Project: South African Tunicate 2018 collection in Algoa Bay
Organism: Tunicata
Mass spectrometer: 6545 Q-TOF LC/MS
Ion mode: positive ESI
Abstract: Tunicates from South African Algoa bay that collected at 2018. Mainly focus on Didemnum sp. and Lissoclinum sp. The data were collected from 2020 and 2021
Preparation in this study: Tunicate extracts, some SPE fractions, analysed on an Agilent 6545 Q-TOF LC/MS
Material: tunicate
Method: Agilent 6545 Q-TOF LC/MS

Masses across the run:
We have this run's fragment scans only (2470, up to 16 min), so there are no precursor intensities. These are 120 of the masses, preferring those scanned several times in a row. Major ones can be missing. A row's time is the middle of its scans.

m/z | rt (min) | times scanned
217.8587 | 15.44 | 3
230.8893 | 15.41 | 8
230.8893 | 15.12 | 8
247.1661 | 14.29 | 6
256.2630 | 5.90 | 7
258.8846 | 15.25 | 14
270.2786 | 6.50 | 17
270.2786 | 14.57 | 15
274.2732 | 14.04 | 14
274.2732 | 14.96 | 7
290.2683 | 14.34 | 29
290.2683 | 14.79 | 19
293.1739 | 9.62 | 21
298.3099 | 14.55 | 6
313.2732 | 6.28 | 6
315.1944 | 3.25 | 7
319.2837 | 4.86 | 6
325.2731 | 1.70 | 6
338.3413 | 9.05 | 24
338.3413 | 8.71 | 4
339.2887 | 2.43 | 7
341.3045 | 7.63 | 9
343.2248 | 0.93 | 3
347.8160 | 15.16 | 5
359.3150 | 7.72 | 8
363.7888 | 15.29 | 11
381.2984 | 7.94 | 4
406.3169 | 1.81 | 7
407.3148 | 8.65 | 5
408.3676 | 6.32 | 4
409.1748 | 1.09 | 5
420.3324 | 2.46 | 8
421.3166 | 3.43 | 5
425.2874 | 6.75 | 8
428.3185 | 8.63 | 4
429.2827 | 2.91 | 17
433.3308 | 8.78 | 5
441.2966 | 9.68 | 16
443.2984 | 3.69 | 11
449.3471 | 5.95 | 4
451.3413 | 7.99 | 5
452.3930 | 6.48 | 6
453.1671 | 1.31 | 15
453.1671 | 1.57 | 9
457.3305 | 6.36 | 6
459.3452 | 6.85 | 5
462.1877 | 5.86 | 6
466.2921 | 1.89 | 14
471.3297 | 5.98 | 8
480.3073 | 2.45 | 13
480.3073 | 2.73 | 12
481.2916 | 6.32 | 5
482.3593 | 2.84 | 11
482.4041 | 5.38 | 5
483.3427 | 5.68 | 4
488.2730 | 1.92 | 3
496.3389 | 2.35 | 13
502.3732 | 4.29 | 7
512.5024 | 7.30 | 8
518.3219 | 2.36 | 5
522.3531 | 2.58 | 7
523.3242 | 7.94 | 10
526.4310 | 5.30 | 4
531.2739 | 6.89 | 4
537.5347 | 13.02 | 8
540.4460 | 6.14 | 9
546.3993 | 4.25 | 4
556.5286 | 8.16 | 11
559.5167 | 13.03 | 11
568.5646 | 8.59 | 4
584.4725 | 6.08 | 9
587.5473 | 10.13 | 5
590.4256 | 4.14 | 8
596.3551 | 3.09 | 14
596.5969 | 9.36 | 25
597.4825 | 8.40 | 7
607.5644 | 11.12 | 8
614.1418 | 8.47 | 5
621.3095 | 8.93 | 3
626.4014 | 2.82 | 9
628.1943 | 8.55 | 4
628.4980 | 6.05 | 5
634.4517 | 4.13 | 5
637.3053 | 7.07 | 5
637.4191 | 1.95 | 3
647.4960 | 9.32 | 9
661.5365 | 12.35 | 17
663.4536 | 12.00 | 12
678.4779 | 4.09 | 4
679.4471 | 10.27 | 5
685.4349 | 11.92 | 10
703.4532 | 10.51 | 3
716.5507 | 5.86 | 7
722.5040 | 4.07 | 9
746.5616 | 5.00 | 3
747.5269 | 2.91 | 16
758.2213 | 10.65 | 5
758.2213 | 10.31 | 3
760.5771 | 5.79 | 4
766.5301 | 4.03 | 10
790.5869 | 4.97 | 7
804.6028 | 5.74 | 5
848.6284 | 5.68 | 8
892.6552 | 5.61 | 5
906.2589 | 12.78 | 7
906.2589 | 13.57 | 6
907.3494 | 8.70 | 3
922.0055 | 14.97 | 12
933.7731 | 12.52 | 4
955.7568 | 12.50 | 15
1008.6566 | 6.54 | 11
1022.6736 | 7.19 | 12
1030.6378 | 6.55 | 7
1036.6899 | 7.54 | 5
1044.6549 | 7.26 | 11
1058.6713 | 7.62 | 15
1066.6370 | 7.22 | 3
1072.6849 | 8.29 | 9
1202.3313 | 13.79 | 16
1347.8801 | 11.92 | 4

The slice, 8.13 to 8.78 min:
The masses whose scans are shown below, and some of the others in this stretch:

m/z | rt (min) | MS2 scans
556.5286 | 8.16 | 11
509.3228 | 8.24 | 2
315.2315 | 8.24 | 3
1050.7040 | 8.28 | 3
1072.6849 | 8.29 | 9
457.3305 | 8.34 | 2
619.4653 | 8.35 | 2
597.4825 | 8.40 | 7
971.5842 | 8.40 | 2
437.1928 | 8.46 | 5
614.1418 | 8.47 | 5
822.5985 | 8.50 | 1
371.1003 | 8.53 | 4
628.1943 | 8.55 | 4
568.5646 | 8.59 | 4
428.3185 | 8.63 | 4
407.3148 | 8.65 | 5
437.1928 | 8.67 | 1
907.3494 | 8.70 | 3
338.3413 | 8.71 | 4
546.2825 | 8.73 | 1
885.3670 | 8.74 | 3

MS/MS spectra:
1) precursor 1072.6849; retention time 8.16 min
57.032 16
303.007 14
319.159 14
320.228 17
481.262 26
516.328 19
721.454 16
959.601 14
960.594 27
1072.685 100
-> Tentative composition C54H95N7NaO13+.
Peak assignments:
  1072.685 C54H95N7NaO13+ precursor
  320.228 C13H30N5O4+
  319.159 C10H24N4NaO6+

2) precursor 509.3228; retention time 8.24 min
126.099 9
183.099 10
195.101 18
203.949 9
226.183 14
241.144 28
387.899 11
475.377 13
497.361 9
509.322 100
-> Tentative composition C30H46NaO5+. A better scan would help confirm this.

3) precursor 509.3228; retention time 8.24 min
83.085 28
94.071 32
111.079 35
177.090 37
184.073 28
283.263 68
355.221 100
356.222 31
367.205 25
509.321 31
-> Tentative composition C30H46NaO5+. A better scan would help confirm this.

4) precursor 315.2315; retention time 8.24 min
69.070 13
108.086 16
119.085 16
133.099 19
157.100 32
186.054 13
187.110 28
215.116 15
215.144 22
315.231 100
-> Tentative composition C21H31O2+.

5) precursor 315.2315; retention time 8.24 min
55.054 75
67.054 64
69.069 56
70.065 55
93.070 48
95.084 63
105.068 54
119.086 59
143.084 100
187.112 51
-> By mass alone: 119.086 C9H11+, 93.070 C7H9+, 70.065 C4H8N+, 67.054 C5H7+, 55.054 C4H7+.

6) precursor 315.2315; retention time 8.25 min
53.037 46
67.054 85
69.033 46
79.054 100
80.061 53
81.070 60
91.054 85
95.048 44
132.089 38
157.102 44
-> The ion is C21H31O2+.

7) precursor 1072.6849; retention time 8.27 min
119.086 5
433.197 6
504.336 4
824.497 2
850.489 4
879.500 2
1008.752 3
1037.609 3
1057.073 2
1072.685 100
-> Tentative composition C54H95N7NaO13+. A better scan would help confirm this.
Peak assignments:
  1072.685 C54H95N7NaO13+ precursor
  879.500 C41H72N6NaO13+
  119.086 C9H11+

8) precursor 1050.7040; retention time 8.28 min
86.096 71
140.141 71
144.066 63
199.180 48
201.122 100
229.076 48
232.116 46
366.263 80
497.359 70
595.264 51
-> Tentatively CCC(C)CCCCCCCCC1CC(=O)NC(CCC(=O)OC)C(=O)NC(CC(C)C)C(=O)NC(CC(C)C)C(=O)NC(C(C)C)C(=O)NC(CC(=O)O)C(=O)NC(CC(C)C)C(=O)NC(C(C)CC)C(=O)O1 or a related isomer (C54H95N7O13, [M+H]+).
Peak assignments:
  595.264 C27H39N4O11+
  229.076 C16H9N2+
  199.180 C11H23N2O+
  144.066 C6H10NO3+
  86.096 C5H12N+

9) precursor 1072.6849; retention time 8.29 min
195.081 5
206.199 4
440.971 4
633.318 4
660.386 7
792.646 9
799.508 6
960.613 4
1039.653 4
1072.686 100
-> Elutes with scan 8, and the two masses fit one molecule, C54H95N7O13, as [M+H]+ there and [M+Na]+ here. That would make the ion C54H95N7NaO13+.
Peak assignments:
  1072.686 C54H95N7NaO13+ precursor
  195.081 C14H11O+

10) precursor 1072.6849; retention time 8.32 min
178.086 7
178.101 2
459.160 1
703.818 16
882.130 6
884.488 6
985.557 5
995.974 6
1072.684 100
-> Elutes with scan 8, and the two masses fit one molecule, C54H95N7O13, as [M+H]+ there and [M+Na]+ here. That would make the ion C54H95N7NaO13+.

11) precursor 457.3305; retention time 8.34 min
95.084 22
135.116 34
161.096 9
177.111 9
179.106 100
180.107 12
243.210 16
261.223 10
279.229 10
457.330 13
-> Tentative composition C29H45O4+.
Peak assignments:
  457.330 C29H45O4+ precursor
  243.210 C18H27+
  179.106 C11H15O2+
  161.096 C11H13O+
  135.116 C10H15+

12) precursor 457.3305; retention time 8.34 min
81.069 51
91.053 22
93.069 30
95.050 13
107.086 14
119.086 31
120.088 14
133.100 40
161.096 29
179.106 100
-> Tentative composition C29H45O4+. A better scan would help confirm this.
Peak assignments:
  179.106 C11H15O2+
  161.096 C11H13O+
  119.086 C9H11+
  107.086 C8H11+
  93.069 C7H9+
  81.069 C6H9+

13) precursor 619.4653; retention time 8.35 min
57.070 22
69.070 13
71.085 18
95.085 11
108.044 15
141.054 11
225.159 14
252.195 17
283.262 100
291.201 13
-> C34H64N2NaO6+; most likely C34H64N2O6 as [M+Na]+. No structure assigned. A better scan would help confirm this.
Peak assignments:
  283.262 C18H35O2+
  252.195 C15H26NO2+
  225.159 C12H21N2O2+
  141.054 C7H9O3+
  108.044 C6H6NO+
  95.085 C7H11+
  71.085 C5H11+
  69.070 C5H9+
  57.070 C4H9+

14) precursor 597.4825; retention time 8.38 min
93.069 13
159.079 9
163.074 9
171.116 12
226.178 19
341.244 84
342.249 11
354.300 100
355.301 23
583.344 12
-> Comes out with scan 13, and together they fit one molecule, C34H64N2O6, as [M+Na]+ there and [M+H]+ here. The ion is then C34H65N2O6+.
Peak assignments:
  354.300 C21H40NO3+
  341.244 C18H33N2O4+
  171.116 C13H15+
  159.079 C11H11O+
  93.069 C7H9+

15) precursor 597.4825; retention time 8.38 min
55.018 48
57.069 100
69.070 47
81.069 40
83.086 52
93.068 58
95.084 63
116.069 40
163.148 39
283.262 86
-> Comes out with scan 13, and together they fit one molecule, C34H64N2O6, as [M+Na]+ there and [M+H]+ here. That would make the ion C34H65N2O6+.
Peak assignments:
  283.262 C18H35O2+
  163.148 C12H19+
  95.084 C7H11+
  83.086 C6H11+
  81.069 C6H9+
  69.070 C5H9+
  57.069 C4H9+
  55.018 C3H3O+

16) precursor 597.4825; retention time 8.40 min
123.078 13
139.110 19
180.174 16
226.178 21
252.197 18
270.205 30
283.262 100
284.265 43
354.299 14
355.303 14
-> Appears at about the same time as scan 13, and together they fit one molecule, C34H64N2O6, as [M+Na]+ there and [M+H]+ here. So this ion is probably C34H65N2O6+.
Peak assignments:
  354.299 C21H40NO3+
  283.262 C18H35O2+
  270.205 C15H28NO3+
  252.197 C15H26NO2+
  180.174 C12H22N+

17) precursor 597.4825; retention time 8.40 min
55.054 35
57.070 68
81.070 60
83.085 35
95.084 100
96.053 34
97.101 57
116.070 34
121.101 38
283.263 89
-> Elutes with scan 13, and the two masses fit one molecule, C34H64N2O6, as [M+Na]+ there and [M+H]+ here. That would make the ion C34H65N2O6+.
Peak assignments:
  283.263 C18H35O2+
  121.101 C9H13+
  116.070 C5H10NO2+
  97.101 C7H13+
  95.084 C7H11+
  83.085 C6H11+
  81.070 C6H9+
  57.070 C4H9+
  55.054 C4H7+

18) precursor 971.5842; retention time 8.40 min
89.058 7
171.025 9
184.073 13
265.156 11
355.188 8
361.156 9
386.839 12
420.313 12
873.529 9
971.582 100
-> Not annotated.

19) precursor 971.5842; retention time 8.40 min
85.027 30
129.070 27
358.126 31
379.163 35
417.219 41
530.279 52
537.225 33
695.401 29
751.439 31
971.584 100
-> By mass alone: 129.070 C10H9+, 85.027 C4H5O2+.

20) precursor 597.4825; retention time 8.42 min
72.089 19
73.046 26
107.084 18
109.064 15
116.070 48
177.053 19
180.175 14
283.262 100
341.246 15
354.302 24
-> Comes out with scan 13, and together they fit one molecule, C34H64N2O6, as [M+Na]+ there and [M+H]+ here. That would make the ion C34H65N2O6+.
Peak assignments:
  283.262 C18H35O2+
  180.175 C12H22N+
  116.070 C5H10NO2+
  109.064 C7H9O+

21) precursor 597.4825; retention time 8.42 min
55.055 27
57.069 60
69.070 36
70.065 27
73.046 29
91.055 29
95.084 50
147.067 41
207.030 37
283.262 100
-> Appears at about the same time as scan 13, and the two masses fit one molecule, C34H64N2O6, as [M+Na]+ there and [M+H]+ here. The ion is then C34H65N2O6+.
Peak assignments:
  283.262 C18H35O2+
  91.055 C7H7+
  70.065 C4H8N+
  69.070 C5H9+
  57.069 C4H9+
  55.055 C4H7+

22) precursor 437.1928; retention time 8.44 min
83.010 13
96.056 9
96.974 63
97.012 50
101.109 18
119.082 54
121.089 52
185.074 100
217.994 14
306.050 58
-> Tentative composition C24H30NaO6+. A better scan would help confirm this. Some main peaks are unassigned, so the spectrum may be mixed.

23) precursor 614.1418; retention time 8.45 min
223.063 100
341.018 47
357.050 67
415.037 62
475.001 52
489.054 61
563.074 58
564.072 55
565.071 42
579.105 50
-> Likely siloxane background ion. A better scan would help confirm this.

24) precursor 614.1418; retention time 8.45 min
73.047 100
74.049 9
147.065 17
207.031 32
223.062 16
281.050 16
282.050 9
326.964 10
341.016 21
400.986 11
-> Likely siloxane background ion.

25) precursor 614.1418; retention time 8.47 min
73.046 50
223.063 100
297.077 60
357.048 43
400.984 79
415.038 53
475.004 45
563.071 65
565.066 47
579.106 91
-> Likely siloxane background ion. A better scan would help confirm this.

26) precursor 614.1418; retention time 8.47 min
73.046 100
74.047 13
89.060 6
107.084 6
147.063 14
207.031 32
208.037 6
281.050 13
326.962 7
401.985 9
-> Likely siloxane background ion. A better scan would help confirm this.

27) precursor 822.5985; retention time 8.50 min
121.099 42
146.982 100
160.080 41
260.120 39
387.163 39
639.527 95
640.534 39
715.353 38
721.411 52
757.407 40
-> Tentative composition C45H86NNaO8P+.
Peak assignments:
  146.982 C2H5NaO4P+

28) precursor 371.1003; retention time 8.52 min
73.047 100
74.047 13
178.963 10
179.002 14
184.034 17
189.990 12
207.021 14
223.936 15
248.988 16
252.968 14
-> Not annotated.

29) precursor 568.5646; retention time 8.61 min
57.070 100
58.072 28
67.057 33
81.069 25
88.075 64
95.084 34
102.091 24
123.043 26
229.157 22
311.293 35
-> The ion is C36H74NO3+.
Peak assignments:
  311.293 C20H39O2+
  81.069 C6H9+
  57.070 C4H9+

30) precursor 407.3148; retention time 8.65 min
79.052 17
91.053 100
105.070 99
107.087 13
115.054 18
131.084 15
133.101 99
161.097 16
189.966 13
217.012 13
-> Tentative composition C25H43O4+.
Ranked candidates for C25H42O4 [M+H]+:
  COC(=O)CCC(C)C1CCC2C3C(O)CC4CC(O)CCC4(C)C3CCC12C: 0.10
  not listed: 0.90
Peak assignments:
  161.097 C11H13O+
  133.101 C10H13+
  115.054 C9H7+
  105.070 C8H9+

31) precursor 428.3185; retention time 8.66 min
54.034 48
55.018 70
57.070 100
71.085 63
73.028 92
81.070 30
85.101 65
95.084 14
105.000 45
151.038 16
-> Candidate ion formulas, none certain: C24H46NO3S+, score 0.33. By mass alone: 85.101 C6H13+, 81.070 C6H9+, 73.028 C3H5O2+, 71.085 C5H11+, 57.070 C4H9+, 55.018 C3H3O+, 54.034 C3H4N+.

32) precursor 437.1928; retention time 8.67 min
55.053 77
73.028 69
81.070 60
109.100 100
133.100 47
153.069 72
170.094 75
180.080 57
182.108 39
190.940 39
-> Tentative composition C24H30NaO6+. A better scan would help confirm this.
Peak assignments:
  182.108 C14H14+•
  153.069 C12H9+
  133.100 C10H13+
  109.100 C8H13+
  81.070 C6H9+
  73.028 C3H5O2+

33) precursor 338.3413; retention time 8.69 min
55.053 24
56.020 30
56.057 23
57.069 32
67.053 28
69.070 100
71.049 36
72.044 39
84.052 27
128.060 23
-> The ion is C22H44NO+. A better scan would help confirm this.
Peak assignments:
  72.044 C3H6NO+
  71.049 C4H7O+
  69.070 C5H9+
  67.053 C5H7+
  57.069 C4H9+

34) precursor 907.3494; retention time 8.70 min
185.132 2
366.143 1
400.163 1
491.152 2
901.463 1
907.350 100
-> Tentatively CC(C)(c1ccccc1)c1ccc(OP2(=O)OCC3(CO2)COP(=O)(Oc2ccc(C(C)(C)c4ccccc4)cc2C(C)(C)c2ccccc2)OC3)c(C(C)(C)c2ccccc2)c1 (C53H58O8P2, [M+Na]+). This ion alone may not settle the call.
Peak assignments:
  907.350 C53H58NaO8P2+ precursor
  185.132 C14H17+

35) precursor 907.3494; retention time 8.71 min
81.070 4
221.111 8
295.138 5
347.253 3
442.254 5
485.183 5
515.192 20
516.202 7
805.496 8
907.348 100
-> Tentative composition C53H58NaO8P2+. This ion alone may not settle the call.
Peak assignments:
  907.348 C53H58NaO8P2+ precursor
  347.253 C20H36NaO3+
  81.070 C6H9+

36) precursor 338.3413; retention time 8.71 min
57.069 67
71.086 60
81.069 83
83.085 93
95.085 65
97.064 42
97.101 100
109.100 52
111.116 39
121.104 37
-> Tentative composition C22H44NO+.
Peak assignments:
  111.116 C8H15+
  97.101 C7H13+
  97.064 C6H9O+
  95.085 C7H11+
  83.085 C6H11+
  81.069 C6H9+
  71.086 C5H11+
  57.069 C4H9+

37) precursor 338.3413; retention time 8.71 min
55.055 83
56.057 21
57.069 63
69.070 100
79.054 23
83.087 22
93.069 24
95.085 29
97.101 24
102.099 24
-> The ion is C22H44NO+.
Peak assignments:
  97.101 C7H13+
  95.085 C7H11+
  79.054 C6H7+
  69.070 C5H9+
  57.069 C4H9+
  55.055 C4H7+

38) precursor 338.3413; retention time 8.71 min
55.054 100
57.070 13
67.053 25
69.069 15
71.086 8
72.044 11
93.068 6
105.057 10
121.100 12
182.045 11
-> Tentatively the lipid FA 22:1 amide (C22H43NO, [M+H]+).
Peak assignments:
  121.100 C9H13+
  72.044 C3H6NO+
  71.086 C5H11+
  67.053 C5H7+
  57.070 C4H9+
  55.054 C4H7+

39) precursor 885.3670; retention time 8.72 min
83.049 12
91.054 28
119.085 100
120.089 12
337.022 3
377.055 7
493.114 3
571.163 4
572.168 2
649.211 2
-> Appears at about the same time as scan 34, and the two masses fit one molecule, C53H58O8P2, as [M+Na]+ there and [M+H]+ here. Tentatively CC(C)(c1ccccc1)c1ccc(OP2(=O)OCC3(CO2)COP(=O)(Oc2ccc(C(C)(C)c4ccccc4)cc2C(C)(C)c2ccccc2)OC3)c(C(C)(C)c2ccccc2)c1 (C53H58O8P2, [M+H]+). A better scan would help confirm this.
Ranked candidates for C53H58O8P2 [M+H]+:
  CC(C)(c1ccccc1)c1ccc(OP2(=O)OCC3(CO2)COP(=O)(Oc2ccc(C(C)(C)c4ccccc4)cc2C(C)(C)c2ccccc2)OC3)c(C(C)(C)c2ccccc2)c1: 0.64
  not listed: 0.36
Peak assignments:
  571.163 C29H33O8P2+
  119.085 C9H11+
  91.054 C7H7+
  83.049 C5H7O+

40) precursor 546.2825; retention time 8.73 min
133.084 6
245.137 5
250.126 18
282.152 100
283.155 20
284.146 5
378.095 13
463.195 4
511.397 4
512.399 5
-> Candidate ion formulas, none certain: C29H44N3O3S2+, score 0.10.

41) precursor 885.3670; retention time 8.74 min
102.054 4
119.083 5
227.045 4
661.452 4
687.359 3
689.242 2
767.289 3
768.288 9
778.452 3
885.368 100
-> Elutes with scan 34, and the two masses fit one molecule, C53H58O8P2, as [M+Na]+ there and [M+H]+ here. That would make the ion C53H59O8P2+.

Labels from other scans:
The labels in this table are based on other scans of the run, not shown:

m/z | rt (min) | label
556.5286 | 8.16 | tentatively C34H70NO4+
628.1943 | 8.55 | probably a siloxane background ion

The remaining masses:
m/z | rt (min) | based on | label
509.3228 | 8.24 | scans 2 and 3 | tentatively C30H46NaO5+
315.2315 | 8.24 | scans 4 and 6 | tentatively C21H31O2+
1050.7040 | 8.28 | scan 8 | tentatively CCC(C)CCCCCCCCC1CC(=O)NC(CCC(=O)OC)C(=O)NC(CC(C)C)C(=O)NC(CC(C)C)C(=O)NC(C(C)C)C(=O)NC(CC(=O)O)C(=O)NC(CC(C)C)C(=O)NC(C(C)CC)C(=O)O1 or an isomer, C54H95N7O13 [M+H]+
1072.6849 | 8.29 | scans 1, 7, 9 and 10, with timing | probably [M+Na]+ of the molecule that gives 1050.7040 (C54H95N7O13)
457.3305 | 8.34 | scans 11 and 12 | tentatively C29H45O4+
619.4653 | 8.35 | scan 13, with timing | probably [M+Na]+ of the molecule that gives 597.4825 (C34H64N2O6)
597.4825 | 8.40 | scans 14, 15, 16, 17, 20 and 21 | probably C34H64N2O6 [M+H]+
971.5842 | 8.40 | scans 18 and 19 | not assigned
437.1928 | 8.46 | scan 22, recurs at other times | tentatively C24H30NaO6+ (the spectrum may be mixed) (perhaps background, or a peak's tail)
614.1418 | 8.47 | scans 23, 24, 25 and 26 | probably a siloxane background ion
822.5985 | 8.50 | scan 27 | tentatively C45H86NNaO8P+
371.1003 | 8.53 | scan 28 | not assigned
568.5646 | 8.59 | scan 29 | C36H74NO3+
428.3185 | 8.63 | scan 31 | not assigned
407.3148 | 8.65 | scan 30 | tentatively C25H43O4+
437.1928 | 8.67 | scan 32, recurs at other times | tentatively C24H30NaO6+ (perhaps background, or a peak's tail)
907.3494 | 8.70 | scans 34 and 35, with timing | probably [M+Na]+ of the molecule that gives 885.3670 (C53H58O8P2), usually a lab contaminant
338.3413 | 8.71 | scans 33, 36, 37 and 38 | tentatively FA 22:1 amide, C22H43NO [M+H]+, usually a lab contaminant
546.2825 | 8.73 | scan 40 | not assigned
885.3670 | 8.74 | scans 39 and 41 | tentatively CC(C)(c1ccccc1)c1ccc(OP2(=O)OCC3(CO2)COP(=O)(Oc2ccc(C(C)(C)c4ccccc4)cc2C(C)(C)c2ccccc2)OC3)c(C(C)(C)c2ccccc2)c1, C53H58O8P2 [M+H]+, usually a lab contaminant

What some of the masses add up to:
- At 8.28 min, 2 masses probably come from one molecule, tentatively CCC(C)CCCCCCCCC1CC(=O)NC(CCC(=O)OC)C(=O)NC(CC(C)C)C(=O)NC(CC(C)C)C(=O)NC(C(C)C)C(=O)NC(CC(=O)O)C(=O)NC(CC(C)C)C(=O)NC(C(C)CC)C(=O)O1 or an isomer (C54H95N7O13): 1050.7040 [M+H]+ and 1072.6849 [M+Na]+.
- At 8.40 min, 2 masses probably come from one molecule, C34H64N2O6: 597.4825 [M+H]+ and 619.4653 [M+Na]+.
- At 8.74 min, 2 masses probably come from one molecule, tentatively CC(C)(c1ccccc1)c1ccc(OP2(=O)OCC3(CO2)COP(=O)(Oc2ccc(C(C)(C)c4ccccc4)cc2C(C)(C)c2ccccc2)OC3)c(C(C)(C)c2ccccc2)c1 (C53H58O8P2), usually a lab contaminant: 885.3670 [M+H]+ and 907.3494 [M+Na]+.